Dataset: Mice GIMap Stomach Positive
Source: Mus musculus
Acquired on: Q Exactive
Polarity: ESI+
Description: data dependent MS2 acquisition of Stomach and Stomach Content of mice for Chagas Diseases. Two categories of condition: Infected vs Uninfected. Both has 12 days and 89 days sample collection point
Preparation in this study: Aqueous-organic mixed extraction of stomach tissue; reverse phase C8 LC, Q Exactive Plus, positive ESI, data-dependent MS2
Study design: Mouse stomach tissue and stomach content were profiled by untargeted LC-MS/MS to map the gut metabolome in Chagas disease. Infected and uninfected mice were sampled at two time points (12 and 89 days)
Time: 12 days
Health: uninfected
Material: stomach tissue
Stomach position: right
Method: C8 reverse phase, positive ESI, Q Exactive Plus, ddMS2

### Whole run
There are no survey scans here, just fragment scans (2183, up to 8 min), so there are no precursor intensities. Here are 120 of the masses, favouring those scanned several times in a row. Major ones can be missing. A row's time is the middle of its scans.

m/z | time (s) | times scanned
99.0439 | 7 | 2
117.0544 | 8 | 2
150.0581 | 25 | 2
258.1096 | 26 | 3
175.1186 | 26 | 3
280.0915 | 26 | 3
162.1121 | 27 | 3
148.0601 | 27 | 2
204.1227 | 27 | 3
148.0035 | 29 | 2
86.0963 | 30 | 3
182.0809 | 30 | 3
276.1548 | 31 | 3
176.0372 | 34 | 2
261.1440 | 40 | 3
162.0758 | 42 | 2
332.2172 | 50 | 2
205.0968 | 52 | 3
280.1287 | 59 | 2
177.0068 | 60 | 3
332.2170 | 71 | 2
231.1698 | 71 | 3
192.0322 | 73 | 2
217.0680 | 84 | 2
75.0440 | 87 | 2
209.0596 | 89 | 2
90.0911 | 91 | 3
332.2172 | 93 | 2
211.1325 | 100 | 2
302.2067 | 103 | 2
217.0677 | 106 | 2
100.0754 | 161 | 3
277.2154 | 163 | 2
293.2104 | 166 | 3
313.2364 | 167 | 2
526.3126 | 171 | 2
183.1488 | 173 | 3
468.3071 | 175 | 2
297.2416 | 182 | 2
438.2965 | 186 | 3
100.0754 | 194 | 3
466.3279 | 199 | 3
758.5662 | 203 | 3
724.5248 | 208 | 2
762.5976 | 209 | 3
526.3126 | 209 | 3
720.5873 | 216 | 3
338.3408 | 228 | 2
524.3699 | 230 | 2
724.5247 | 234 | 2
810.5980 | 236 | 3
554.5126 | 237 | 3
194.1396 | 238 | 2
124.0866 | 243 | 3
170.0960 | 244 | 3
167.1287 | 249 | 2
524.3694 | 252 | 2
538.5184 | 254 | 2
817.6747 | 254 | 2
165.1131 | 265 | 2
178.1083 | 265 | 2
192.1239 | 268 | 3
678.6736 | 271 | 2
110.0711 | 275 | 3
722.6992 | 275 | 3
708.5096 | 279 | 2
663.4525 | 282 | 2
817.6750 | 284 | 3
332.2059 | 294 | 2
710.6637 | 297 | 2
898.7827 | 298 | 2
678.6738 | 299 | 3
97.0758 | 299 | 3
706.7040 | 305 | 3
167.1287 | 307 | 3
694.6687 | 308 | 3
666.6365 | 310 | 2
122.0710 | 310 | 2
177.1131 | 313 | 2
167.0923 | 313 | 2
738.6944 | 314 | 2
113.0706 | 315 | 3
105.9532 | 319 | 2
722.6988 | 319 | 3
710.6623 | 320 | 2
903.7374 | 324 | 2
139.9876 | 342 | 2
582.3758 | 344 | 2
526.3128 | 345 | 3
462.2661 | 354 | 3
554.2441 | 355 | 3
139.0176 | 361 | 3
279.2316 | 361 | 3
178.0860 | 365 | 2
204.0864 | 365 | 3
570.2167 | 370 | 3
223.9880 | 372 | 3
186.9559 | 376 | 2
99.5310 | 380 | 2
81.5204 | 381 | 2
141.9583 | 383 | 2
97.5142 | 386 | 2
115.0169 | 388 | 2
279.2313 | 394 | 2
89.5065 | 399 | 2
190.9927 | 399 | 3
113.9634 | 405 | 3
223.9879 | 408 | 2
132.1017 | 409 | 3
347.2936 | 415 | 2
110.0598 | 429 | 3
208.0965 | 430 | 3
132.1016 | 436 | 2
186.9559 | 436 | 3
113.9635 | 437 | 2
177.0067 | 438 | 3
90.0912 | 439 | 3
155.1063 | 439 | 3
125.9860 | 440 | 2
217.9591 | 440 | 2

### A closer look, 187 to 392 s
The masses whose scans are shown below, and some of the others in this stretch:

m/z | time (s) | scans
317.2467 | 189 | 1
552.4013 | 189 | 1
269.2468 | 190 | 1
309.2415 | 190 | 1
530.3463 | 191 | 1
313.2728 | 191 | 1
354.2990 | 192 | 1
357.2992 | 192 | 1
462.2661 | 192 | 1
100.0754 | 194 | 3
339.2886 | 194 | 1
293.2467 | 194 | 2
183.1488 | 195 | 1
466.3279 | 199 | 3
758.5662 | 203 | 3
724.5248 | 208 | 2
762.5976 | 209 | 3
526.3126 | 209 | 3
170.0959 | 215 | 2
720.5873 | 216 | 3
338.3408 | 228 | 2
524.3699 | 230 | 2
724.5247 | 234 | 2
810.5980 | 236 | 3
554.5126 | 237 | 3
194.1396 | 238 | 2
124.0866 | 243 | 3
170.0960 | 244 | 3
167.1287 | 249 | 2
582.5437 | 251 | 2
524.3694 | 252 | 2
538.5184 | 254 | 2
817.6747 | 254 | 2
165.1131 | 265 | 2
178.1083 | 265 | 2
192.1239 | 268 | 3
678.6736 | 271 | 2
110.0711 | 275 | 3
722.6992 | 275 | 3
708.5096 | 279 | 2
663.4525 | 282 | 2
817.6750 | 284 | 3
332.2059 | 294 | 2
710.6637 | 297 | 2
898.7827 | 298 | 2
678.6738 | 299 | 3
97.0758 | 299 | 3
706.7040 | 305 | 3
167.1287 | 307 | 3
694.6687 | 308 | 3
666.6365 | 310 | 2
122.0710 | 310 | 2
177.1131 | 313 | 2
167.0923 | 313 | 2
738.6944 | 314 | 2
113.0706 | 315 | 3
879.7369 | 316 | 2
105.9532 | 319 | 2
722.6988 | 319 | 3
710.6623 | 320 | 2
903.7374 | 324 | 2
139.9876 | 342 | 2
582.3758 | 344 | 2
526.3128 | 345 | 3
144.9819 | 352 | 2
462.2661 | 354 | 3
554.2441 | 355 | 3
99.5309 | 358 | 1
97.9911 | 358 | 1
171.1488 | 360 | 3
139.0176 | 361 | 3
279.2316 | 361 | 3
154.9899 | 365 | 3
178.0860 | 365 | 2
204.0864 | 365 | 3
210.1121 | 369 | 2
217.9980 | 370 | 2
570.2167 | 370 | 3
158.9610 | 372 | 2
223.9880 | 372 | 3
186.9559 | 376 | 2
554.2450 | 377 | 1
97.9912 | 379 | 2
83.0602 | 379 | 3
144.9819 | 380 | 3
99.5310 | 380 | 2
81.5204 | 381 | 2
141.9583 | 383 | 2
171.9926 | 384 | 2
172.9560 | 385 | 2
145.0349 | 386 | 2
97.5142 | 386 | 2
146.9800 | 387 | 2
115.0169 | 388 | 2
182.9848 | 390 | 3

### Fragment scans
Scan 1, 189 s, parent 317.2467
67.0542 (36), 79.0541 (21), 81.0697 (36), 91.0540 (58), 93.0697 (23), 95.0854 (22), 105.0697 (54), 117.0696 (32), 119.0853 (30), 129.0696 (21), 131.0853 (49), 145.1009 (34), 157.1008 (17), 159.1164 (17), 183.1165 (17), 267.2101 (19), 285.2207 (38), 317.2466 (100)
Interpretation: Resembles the [M+H-H2O]+ spectrum of FA 20:4;O (m/z 303.2319); the precursor differs by +CH2. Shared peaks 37, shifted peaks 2. Ion formula C21H33O2+. Most simply one more CH2 (methylated form or homolog), position undetermined.
Annotated peaks:
317.2466: C21H33O2+ (precursor)
285.2207: C20H29O+ (loss of CH4O)
267.2101: C20H27+
159.1164: C12H15+
157.1008: C12H13+
145.1009: C11H13+
131.0853: C10H11+
129.0696: C10H9+
119.0853: C9H11+
117.0696: C9H9+
105.0697: C8H9+
95.0854: C7H11+
93.0697: C7H9+
91.0540: C7H7+
81.0697: C6H9+
79.0541: C6H7+
67.0542: C5H7+

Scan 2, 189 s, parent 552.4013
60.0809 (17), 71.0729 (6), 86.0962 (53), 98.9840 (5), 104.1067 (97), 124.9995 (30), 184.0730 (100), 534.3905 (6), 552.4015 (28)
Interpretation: [M+H]+ of LPC 20:0, C28H58NO7P (rule-based lipid annotation).
Annotated peaks:
552.4015: C28H59NO7P+ (precursor)
534.3905: C28H57NO6P+ (loss of H2O)
184.0730: C5H15NO4P+
124.9995: C2H6O4P+
104.1067: C5H14NO+
98.9840: H4O4P+
86.0962: C5H12N+
60.0809: C3H10N+

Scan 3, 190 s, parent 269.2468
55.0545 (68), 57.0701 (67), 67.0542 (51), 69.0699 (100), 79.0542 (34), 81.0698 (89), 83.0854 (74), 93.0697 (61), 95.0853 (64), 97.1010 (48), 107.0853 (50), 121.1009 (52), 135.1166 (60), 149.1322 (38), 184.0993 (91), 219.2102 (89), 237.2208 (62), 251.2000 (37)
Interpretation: Ion formula C17H33O2+; adduct and structure open. Estimated probability 1.00. Likely class: Fatty Acyls.
Annotated peaks:
237.2208: C16H29O+ (loss of CH4O)
219.2102: C16H27+
135.1166: C10H15+
121.1009: C9H13+
107.0853: C8H11+
97.1010: C7H13+
95.0853: C7H11+
93.0697: C7H9+
83.0854: C6H11+
81.0698: C6H9+
79.0542: C6H7+
69.0699: C5H9+
67.0542: C5H7+
57.0701: C4H9+
55.0545: C4H7+
Chance of each structure for C17H34O3 [M+H-H2O]+:
methyl 7-hydroxyhexadecanoate, CCCCCCCCCC(O)CCCCCC(=O)OC 0.07
methyl 10-hydroxyhexadecanoate, CCCCCCC(O)CCCCCCCCC(=O)OC 0.07
methyl 8-hydroxyhexadecanoate, CCCCCCCCC(O)CCCCCCC(=O)OC 0.06
methyl 6-hydroxyhexadecanoate, CCCCCCCCCCC(O)CCCCC(=O)OC 0.05
methyl 9-hydroxyhexadecanoate, CCCCCCCC(O)CCCCCCCC(=O)OC 0.03
other 0.72

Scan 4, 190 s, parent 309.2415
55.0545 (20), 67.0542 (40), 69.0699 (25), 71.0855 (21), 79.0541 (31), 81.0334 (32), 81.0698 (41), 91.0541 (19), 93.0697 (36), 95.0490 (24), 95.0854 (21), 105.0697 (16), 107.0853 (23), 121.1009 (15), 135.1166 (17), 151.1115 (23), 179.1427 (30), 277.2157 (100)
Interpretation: Ion formula C19H33O3+; adduct and structure open. Estimated probability 1.00. Likely class: Fatty Acyls.
Annotated peaks:
277.2157: C18H29O2+ (loss of CH4O)
179.1427: C12H19O+
151.1115: C10H15O+
135.1166: C10H15+
121.1009: C9H13+
107.0853: C8H11+
105.0697: C8H9+
95.0854: C7H11+
95.0490: C6H7O+
93.0697: C7H9+
91.0541: C7H7+
81.0698: C6H9+
81.0334: C5H5O+
79.0541: C6H7+
71.0855: C5H11+
69.0699: C5H9+
67.0542: C5H7+
55.0545: C4H7+

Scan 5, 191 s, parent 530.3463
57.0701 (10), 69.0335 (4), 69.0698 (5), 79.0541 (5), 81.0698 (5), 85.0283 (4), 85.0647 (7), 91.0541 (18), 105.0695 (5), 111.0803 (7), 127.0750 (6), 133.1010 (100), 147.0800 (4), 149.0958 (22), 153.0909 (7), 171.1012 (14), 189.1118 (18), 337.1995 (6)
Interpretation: Ion formula C31H48NO6+; adduct and structure open. Estimated probability 0.97.
Annotated peaks:
337.1995: C19H29O5+
189.1118: C9H17O4+
171.1012: C9H15O3+
153.0909: C9H13O2+
149.0958: C10H13O+
133.1010: C10H13+
127.0750: C7H11O2+
111.0803: C7H11O+
105.0695: C8H9+
91.0541: C7H7+
85.0647: C5H9O+
85.0283: C4H5O2+
81.0698: C6H9+
79.0541: C6H7+
69.0698: C5H9+
57.0701: C4H9+

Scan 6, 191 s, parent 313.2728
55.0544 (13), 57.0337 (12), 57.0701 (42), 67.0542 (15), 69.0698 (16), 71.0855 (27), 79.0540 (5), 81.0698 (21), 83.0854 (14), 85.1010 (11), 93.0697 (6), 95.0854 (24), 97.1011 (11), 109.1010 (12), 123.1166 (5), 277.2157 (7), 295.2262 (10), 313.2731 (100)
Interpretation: Ion formula C19H37O3+; adduct and structure open. Estimated probability 1.00. Likely class: Glycerolipids.
Annotated peaks:
313.2731: C19H37O3+ (precursor)
123.1166: C9H15+
109.1010: C8H13+
97.1011: C7H13+
95.0854: C7H11+
93.0697: C7H9+
85.1010: C6H13+
83.0854: C6H11+
81.0698: C6H9+
79.0540: C6H7+
71.0855: C5H11+
69.0698: C5H9+
67.0542: C5H7+
57.0701: C4H9+
57.0337: C3H5O+
55.0544: C4H7+

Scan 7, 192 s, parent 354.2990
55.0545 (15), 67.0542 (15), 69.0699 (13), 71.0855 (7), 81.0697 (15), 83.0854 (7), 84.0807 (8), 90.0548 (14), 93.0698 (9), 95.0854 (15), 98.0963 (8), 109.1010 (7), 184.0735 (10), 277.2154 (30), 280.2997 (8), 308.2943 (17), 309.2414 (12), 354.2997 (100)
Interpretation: Formula C21H39NO3 ([M+H]+), rings plus double bonds: 3. No structure assigned.
Annotated peaks:
354.2997: C21H40NO3+ (precursor)
309.2414: C19H33O3+ (loss of C2H7N)
308.2943: C20H38NO+ (loss of CH2O2)
280.2997: C19H38N+ (loss of C2H2O3)
277.2154: C18H29O2+
109.1010: C8H13+
98.0963: C6H12N+
95.0854: C7H11+
93.0698: C7H9+
90.0548: C3H8NO2+
84.0807: C5H10N+
83.0854: C6H11+
81.0697: C6H9+
71.0855: C5H11+
69.0699: C5H9+
67.0542: C5H7+
55.0545: C4H7+

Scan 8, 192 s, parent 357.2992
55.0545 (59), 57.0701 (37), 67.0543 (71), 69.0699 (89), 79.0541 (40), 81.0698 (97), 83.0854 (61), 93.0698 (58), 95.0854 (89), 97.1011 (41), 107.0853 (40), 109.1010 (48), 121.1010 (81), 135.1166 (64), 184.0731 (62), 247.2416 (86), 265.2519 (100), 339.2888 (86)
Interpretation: C21H40O4, seen as [M+H]+: MG 18:1.
Annotated peaks:
339.2888: C21H39O3+ (loss of H2O)
265.2519: C18H33O+ (loss of C3H8O3)
247.2416: C18H31+
135.1166: C10H15+
121.1010: C9H13+
109.1010: C8H13+
107.0853: C8H11+
97.1011: C7H13+
95.0854: C7H11+
93.0698: C7H9+
83.0854: C6H11+
81.0698: C6H9+
79.0541: C6H7+
69.0699: C5H9+
67.0543: C5H7+
57.0701: C4H9+
55.0545: C4H7+

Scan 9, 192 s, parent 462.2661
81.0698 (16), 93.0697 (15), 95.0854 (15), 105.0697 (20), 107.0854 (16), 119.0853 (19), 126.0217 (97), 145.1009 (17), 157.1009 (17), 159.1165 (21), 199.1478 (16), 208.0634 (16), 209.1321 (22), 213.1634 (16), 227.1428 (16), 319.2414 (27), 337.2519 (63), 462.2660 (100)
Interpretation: Level 3: related to the [M+H-2H2O]+ ion of Taurocholic acid, CC(CCC(=O)NCCS(=O)(=O)O)C1CCC2C3C(O)CC4CC(O)CCC4(C)C3CC(O)C12C, with -H2O (-18.0106 Da). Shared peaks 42, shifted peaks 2. That gives C26H40NO4S+.
Annotated peaks:
462.2660: C26H40NO4S+ (precursor)
337.2519: C24H33O+
319.2414: C24H31+
213.1634: C16H21+
209.1321: C16H17+
208.0634: C7H14NO4S+
199.1478: C15H19+
159.1165: C12H15+
157.1009: C12H13+
145.1009: C11H13+
126.0217: C2H8NO3S+
119.0853: C9H11+
107.0854: C8H11+
105.0697: C8H9+
95.0854: C7H11+
93.0697: C7H9+
81.0698: C6H9+

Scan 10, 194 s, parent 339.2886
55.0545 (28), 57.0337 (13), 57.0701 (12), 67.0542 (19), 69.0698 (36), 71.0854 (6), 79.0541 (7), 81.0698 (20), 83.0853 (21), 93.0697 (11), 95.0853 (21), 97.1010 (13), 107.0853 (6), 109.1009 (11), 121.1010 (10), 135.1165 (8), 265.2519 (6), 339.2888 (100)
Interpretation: Elutes with scan 8, and the two masses fit one molecule, C21H40O4, as [M+H]+ there and [M+H-H2O]+ here. So this ion is probably C21H39O3+.
Annotated peaks:
339.2888: C21H39O3+ (precursor)
265.2519: C18H33O+ (loss of C3H6O2)
135.1165: C10H15+
121.1010: C9H13+
109.1009: C8H13+
107.0853: C8H11+
97.1010: C7H13+
95.0853: C7H11+
93.0697: C7H9+
83.0853: C6H11+
81.0698: C6H9+
79.0541: C6H7+
71.0854: C5H11+
69.0698: C5H9+
67.0542: C5H7+
57.0701: C4H9+
57.0337: C3H5O+
55.0545: C4H7+

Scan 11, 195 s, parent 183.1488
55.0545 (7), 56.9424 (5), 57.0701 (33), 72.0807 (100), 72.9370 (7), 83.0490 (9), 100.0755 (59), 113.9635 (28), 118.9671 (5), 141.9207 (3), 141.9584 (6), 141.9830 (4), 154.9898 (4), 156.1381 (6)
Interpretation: Ion formula C10H19N2O+; adduct and structure open. Estimated probability 1.00.
Annotated peaks:
156.1381: C9H18NO+ (loss of HCN)
100.0755: C5H10NO+ (loss of C5H9N)
83.0490: C5H7O+
72.0807: C4H10N+
57.0701: C4H9+
55.0545: C4H7+

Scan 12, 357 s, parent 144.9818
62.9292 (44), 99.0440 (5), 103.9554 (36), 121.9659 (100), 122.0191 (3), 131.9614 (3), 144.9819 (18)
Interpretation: Reads as inorganic or metal-containing ion. Estimated probability 0.80.

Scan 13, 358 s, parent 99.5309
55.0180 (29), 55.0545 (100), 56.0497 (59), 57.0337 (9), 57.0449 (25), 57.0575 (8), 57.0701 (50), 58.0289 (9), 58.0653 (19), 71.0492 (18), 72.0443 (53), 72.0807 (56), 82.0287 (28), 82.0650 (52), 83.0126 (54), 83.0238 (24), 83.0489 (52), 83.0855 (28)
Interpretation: Unknown.

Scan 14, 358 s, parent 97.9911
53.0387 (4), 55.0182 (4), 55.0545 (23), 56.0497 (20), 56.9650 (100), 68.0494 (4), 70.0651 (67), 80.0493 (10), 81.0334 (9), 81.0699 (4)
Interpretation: No confident match or formula.

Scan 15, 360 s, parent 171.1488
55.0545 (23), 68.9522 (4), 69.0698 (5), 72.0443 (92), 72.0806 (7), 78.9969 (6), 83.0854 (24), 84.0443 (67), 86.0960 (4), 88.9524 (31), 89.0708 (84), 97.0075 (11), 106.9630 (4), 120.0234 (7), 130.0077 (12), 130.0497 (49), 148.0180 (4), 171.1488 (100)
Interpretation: [M+H]+ of C9H18N2O; a weak lead is 3-Cyclohexyl-1,1-dimethylurea, CN(C)C(=O)NC1CCCCC1 or something close to it. Estimated probability 0.51.
Annotated peaks:
171.1488: C9H19N2O+ (precursor)
89.0708: C3H9N2O+ (loss of C6H10)
86.0960: C5H12N+ (loss of C4H7NO)
84.0443: C4H6NO+ (loss of C5H13N)
83.0854: C6H11+ (loss of C3H8N2O)
72.0806: C4H10N+ (loss of C5H9NO)
72.0443: C3H6NO+ (loss of C6H13N)
69.0698: C5H9+
55.0545: C4H7+
Chance of each structure for C9H18N2O [M+H]+:
3-Cyclohexyl-1,1-dimethylurea, CN(C)C(=O)NC1CCCCC1 0.40
other 0.60

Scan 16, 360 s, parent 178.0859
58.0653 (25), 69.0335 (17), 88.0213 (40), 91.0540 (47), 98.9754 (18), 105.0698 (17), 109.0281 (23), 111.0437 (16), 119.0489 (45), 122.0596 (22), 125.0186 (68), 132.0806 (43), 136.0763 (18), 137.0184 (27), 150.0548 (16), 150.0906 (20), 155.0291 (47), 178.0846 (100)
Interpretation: Likely formula C10H11NO2 ([M+H]+, ion C10H12NO2+). A better scan would help confirm this. Estimated probability 0.72.
Annotated peaks:
178.0846: C10H12NO2+ (precursor)
150.0906: C9H12NO+ (loss of CO)
150.0548: C8H8NO2+ (loss of C2H4)
136.0763: C8H10NO+ (loss of C2H2O)
132.0806: C9H10N+ (loss of CH2O2)
122.0596: C7H8NO+ (loss of C3H4O)
119.0489: C8H7O+ (loss of C2H5NO)
111.0437: C6H7O2+ (loss of C4H5N)
109.0281: C6H5O2+ (loss of C4H7N)
105.0698: C8H9+ (loss of C2H3NO2)
91.0540: C7H7+ (loss of C3H5NO2)
69.0335: C4H5O+
58.0653: C3H8N+

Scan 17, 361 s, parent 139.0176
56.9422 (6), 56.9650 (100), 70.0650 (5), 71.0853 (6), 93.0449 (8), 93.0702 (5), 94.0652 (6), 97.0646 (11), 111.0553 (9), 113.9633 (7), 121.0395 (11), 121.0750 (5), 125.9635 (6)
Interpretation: Likely calcium adduct ion: CaC4H7N2O+. A better scan would help confirm this. Estimated probability 0.90.

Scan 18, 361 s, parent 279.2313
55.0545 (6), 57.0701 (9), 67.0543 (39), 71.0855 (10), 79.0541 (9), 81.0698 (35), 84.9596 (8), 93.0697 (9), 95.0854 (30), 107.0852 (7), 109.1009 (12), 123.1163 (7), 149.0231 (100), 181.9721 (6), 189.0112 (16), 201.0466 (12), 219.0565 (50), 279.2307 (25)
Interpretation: Ion formula C18H31O2+; adduct and structure open.

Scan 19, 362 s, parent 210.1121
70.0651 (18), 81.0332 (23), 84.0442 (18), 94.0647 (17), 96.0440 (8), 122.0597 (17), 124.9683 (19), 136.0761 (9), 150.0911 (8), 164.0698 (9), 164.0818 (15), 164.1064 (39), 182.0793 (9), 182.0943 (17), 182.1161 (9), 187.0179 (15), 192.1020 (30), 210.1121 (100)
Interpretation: Likely formula C11H15NO3 ([M+H]+, ion C11H16NO3+). Estimated probability 0.87.
Annotated peaks:
210.1121: C11H16NO3+ (precursor)
192.1020: C11H14NO2+ (loss of H2O)
182.0943: C10H14O3+•
164.1064: C10H14NO+ (loss of CH2O2)
164.0698: C9H10NO2+ (loss of C2H6O)
150.0911: C9H12NO+ (loss of C2H4O2)
136.0761: C8H10NO+ (loss of C3H6O2)
122.0597: C7H8NO+ (loss of C4H8O2)
96.0440: C5H6NO+
94.0647: C6H8N+
84.0442: C4H6NO+
81.0332: C5H5O+
70.0651: C4H8N+
Chance of each structure for C11H15NO3 [M+H]+:
p-Lactophenetide, CCOc1ccc(NC(=O)C(C)O)cc1 0.11
O=C1C=CC2CC1(O)C1CCCCN1O2 0.05
O=C1C2CCC(C2)C(=O)N1C1(CO)CC1 0.03
other 0.81

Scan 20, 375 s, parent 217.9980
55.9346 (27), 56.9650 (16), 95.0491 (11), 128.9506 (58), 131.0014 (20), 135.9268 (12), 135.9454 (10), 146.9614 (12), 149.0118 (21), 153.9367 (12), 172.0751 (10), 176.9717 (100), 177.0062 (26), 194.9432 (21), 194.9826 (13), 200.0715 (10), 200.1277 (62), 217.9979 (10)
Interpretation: Likely iron adduct ion: FeC5H10N2O4+. Estimated probability 0.93.

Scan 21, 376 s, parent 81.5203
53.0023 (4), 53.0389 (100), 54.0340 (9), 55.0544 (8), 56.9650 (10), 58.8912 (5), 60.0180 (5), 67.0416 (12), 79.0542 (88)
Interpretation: No confident match or formula.

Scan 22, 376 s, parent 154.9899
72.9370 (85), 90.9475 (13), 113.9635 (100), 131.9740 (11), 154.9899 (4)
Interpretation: Reads as inorganic or metal-containing ion. Estimated probability 0.80.

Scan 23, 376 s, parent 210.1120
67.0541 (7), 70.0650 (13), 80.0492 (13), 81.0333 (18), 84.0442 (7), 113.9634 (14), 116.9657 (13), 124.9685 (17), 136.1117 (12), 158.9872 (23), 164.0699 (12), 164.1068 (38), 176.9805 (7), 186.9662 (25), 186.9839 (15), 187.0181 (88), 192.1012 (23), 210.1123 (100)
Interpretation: Best ion formula, uncertain: C11H16NO3+.

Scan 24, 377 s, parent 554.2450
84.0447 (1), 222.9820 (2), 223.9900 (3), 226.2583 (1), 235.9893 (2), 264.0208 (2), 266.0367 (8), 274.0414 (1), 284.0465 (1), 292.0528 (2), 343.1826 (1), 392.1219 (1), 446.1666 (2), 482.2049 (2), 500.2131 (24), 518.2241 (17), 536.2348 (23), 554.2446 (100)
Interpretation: Neutral losses: H2O to 536.2348, 2 H2O to 518.2241, 3 H2O to 500.2131.

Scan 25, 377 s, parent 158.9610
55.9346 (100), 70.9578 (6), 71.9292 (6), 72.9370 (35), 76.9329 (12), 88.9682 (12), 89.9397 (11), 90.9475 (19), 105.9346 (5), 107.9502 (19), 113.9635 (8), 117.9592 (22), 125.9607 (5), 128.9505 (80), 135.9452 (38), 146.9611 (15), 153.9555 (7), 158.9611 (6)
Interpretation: Reads as inorganic or metal-containing ion. Estimated probability 0.80.

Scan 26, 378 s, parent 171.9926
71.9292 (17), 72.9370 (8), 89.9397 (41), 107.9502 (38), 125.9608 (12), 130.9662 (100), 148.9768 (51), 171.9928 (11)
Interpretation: Reads as inorganic or metal-containing ion. Estimated probability 0.80.

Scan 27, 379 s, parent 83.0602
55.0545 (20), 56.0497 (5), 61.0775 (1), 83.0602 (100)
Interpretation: Likely formula C4H6N2 ([M+H]+, ion C4H7N2+).

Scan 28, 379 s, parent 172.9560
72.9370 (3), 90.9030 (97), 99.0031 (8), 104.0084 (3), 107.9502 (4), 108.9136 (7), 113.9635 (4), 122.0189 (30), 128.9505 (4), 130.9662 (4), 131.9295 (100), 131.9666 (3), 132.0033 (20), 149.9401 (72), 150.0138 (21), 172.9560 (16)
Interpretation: Reads as inorganic or metal-containing ion. Estimated probability 0.80.

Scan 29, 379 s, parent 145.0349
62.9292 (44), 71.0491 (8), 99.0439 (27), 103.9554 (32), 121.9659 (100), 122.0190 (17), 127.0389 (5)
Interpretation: Low-mass fragments fit 99.0439 C5H7O2+, 71.0491 C4H7O+.

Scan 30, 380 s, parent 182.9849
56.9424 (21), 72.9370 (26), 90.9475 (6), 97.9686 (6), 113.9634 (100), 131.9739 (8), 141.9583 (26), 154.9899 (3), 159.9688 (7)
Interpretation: Reads as inorganic or metal-containing ion. Estimated probability 0.80.

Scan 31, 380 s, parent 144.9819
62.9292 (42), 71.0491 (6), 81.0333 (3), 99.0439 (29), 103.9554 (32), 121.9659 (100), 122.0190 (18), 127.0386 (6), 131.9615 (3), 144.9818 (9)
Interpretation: Reads as inorganic or metal-containing ion. A better scan would help confirm this. Estimated probability 0.78.

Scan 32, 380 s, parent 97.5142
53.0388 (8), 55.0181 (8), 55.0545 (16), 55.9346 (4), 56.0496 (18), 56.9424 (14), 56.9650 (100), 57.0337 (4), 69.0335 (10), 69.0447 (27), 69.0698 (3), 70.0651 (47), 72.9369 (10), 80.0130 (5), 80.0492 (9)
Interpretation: Not annotated.

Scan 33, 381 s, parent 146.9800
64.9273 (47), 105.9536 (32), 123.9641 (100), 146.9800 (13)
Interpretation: Reads as inorganic or metal-containing ion. Estimated probability 0.80.

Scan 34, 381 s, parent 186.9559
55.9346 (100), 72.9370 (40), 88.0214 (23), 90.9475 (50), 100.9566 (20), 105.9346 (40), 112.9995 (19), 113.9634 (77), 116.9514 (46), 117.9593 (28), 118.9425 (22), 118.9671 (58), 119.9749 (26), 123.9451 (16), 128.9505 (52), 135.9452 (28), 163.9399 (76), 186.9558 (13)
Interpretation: Reads as inorganic or metal-containing ion. Estimated probability 0.80.

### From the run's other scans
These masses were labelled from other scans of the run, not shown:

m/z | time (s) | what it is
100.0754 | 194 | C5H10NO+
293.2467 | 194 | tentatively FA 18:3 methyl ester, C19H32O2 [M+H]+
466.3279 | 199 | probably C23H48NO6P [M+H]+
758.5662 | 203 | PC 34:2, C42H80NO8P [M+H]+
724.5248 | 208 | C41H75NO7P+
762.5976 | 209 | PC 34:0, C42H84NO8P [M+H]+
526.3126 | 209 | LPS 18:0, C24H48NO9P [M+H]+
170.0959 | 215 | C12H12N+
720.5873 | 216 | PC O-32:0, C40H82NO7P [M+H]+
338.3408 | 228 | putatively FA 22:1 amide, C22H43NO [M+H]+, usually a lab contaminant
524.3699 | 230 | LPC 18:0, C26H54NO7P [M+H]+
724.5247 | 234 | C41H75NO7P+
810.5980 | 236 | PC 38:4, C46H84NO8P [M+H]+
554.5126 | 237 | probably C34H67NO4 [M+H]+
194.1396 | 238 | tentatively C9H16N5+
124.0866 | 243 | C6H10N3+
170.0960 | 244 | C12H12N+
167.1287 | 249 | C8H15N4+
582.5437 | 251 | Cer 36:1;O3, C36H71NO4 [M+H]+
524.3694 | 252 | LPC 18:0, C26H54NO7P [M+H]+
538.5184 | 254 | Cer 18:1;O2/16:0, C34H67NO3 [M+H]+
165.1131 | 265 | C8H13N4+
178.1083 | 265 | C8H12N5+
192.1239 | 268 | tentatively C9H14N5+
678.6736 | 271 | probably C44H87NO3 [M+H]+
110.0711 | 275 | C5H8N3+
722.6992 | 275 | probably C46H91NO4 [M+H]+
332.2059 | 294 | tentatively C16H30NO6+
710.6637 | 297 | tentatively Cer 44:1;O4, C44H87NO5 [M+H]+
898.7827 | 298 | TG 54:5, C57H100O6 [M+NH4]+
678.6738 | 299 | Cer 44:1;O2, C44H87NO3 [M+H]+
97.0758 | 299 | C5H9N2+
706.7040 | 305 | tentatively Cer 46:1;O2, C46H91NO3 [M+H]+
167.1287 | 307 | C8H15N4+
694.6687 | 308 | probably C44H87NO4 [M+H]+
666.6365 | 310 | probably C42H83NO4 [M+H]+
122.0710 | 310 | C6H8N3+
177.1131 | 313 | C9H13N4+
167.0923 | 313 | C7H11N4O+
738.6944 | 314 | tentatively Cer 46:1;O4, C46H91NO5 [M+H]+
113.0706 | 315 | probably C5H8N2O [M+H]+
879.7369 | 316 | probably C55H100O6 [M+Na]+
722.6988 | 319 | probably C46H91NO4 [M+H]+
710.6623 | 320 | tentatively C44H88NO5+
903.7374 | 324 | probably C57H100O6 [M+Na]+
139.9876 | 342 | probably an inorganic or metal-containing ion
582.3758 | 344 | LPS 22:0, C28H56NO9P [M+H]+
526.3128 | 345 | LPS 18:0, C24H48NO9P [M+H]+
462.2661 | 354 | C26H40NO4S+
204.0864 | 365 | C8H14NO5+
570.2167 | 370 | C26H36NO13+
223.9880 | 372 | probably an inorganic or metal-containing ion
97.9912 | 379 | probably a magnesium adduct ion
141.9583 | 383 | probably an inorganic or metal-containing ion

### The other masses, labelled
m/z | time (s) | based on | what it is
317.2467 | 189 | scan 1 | C21H33O2+
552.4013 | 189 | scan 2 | LPC 20:0, C28H58NO7P [M+H]+
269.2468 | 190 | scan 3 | C17H33O2+
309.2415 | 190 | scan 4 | C19H33O3+
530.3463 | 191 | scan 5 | C31H48NO6+
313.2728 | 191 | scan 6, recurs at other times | C19H37O3+ (perhaps background, or a peak's tail)
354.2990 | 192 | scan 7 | probably C21H39NO3 [M+H]+
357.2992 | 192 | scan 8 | putatively MG 18:1, C21H40O4 [M+H]+
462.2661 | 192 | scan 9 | C26H40NO4S+
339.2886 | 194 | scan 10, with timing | probably [M+H-H2O]+ of the molecule that gives 357.2992 (putatively MG 18:1)
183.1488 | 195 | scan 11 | C10H19N2O+
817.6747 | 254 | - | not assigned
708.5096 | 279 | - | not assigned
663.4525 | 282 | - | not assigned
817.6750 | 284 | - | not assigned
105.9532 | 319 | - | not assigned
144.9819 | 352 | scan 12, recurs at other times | probably an inorganic or metal-containing ion (perhaps background, or a peak's tail)
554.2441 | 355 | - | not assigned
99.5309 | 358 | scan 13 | not assigned
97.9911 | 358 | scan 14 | not assigned
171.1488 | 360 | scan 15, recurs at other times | tentatively 3-Cyclohexyl-1,1-dimethylurea or an isomer, C9H18N2O [M+H]+ (perhaps background, or a peak's tail)
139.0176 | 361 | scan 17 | probably a calcium adduct ion
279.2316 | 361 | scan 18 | probably C18H31O2+
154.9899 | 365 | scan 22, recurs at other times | probably an inorganic or metal-containing ion (perhaps background, or a peak's tail)
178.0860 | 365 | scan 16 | probably C10H11NO2 [M+H]+
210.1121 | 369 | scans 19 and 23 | probably C11H15NO3 [M+H]+
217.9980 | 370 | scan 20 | probably an iron adduct ion
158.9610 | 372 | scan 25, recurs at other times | probably an inorganic or metal-containing ion (perhaps background, or a peak's tail)
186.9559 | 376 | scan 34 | probably an inorganic or metal-containing ion
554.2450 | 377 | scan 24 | not assigned
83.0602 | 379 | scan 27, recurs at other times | probably C4H6N2 [M+H]+ (perhaps background, or a peak's tail)
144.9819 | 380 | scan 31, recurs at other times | probably an inorganic or metal-containing ion (perhaps background, or a peak's tail)
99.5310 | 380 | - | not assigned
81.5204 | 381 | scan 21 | not assigned
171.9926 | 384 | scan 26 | probably an inorganic or metal-containing ion
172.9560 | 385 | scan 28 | probably an inorganic or metal-containing ion
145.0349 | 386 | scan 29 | not assigned
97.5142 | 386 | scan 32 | not assigned
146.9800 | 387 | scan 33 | probably an inorganic or metal-containing ion
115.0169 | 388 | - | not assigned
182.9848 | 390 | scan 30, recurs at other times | probably an inorganic or metal-containing ion (perhaps background, or a peak's tail)

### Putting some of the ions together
- At 192 s, 2 masses probably come from one molecule, putatively MG 18:1 (C21H40O4): 357.2992 [M+H]+ and 339.2886 [M+H-H2O]+.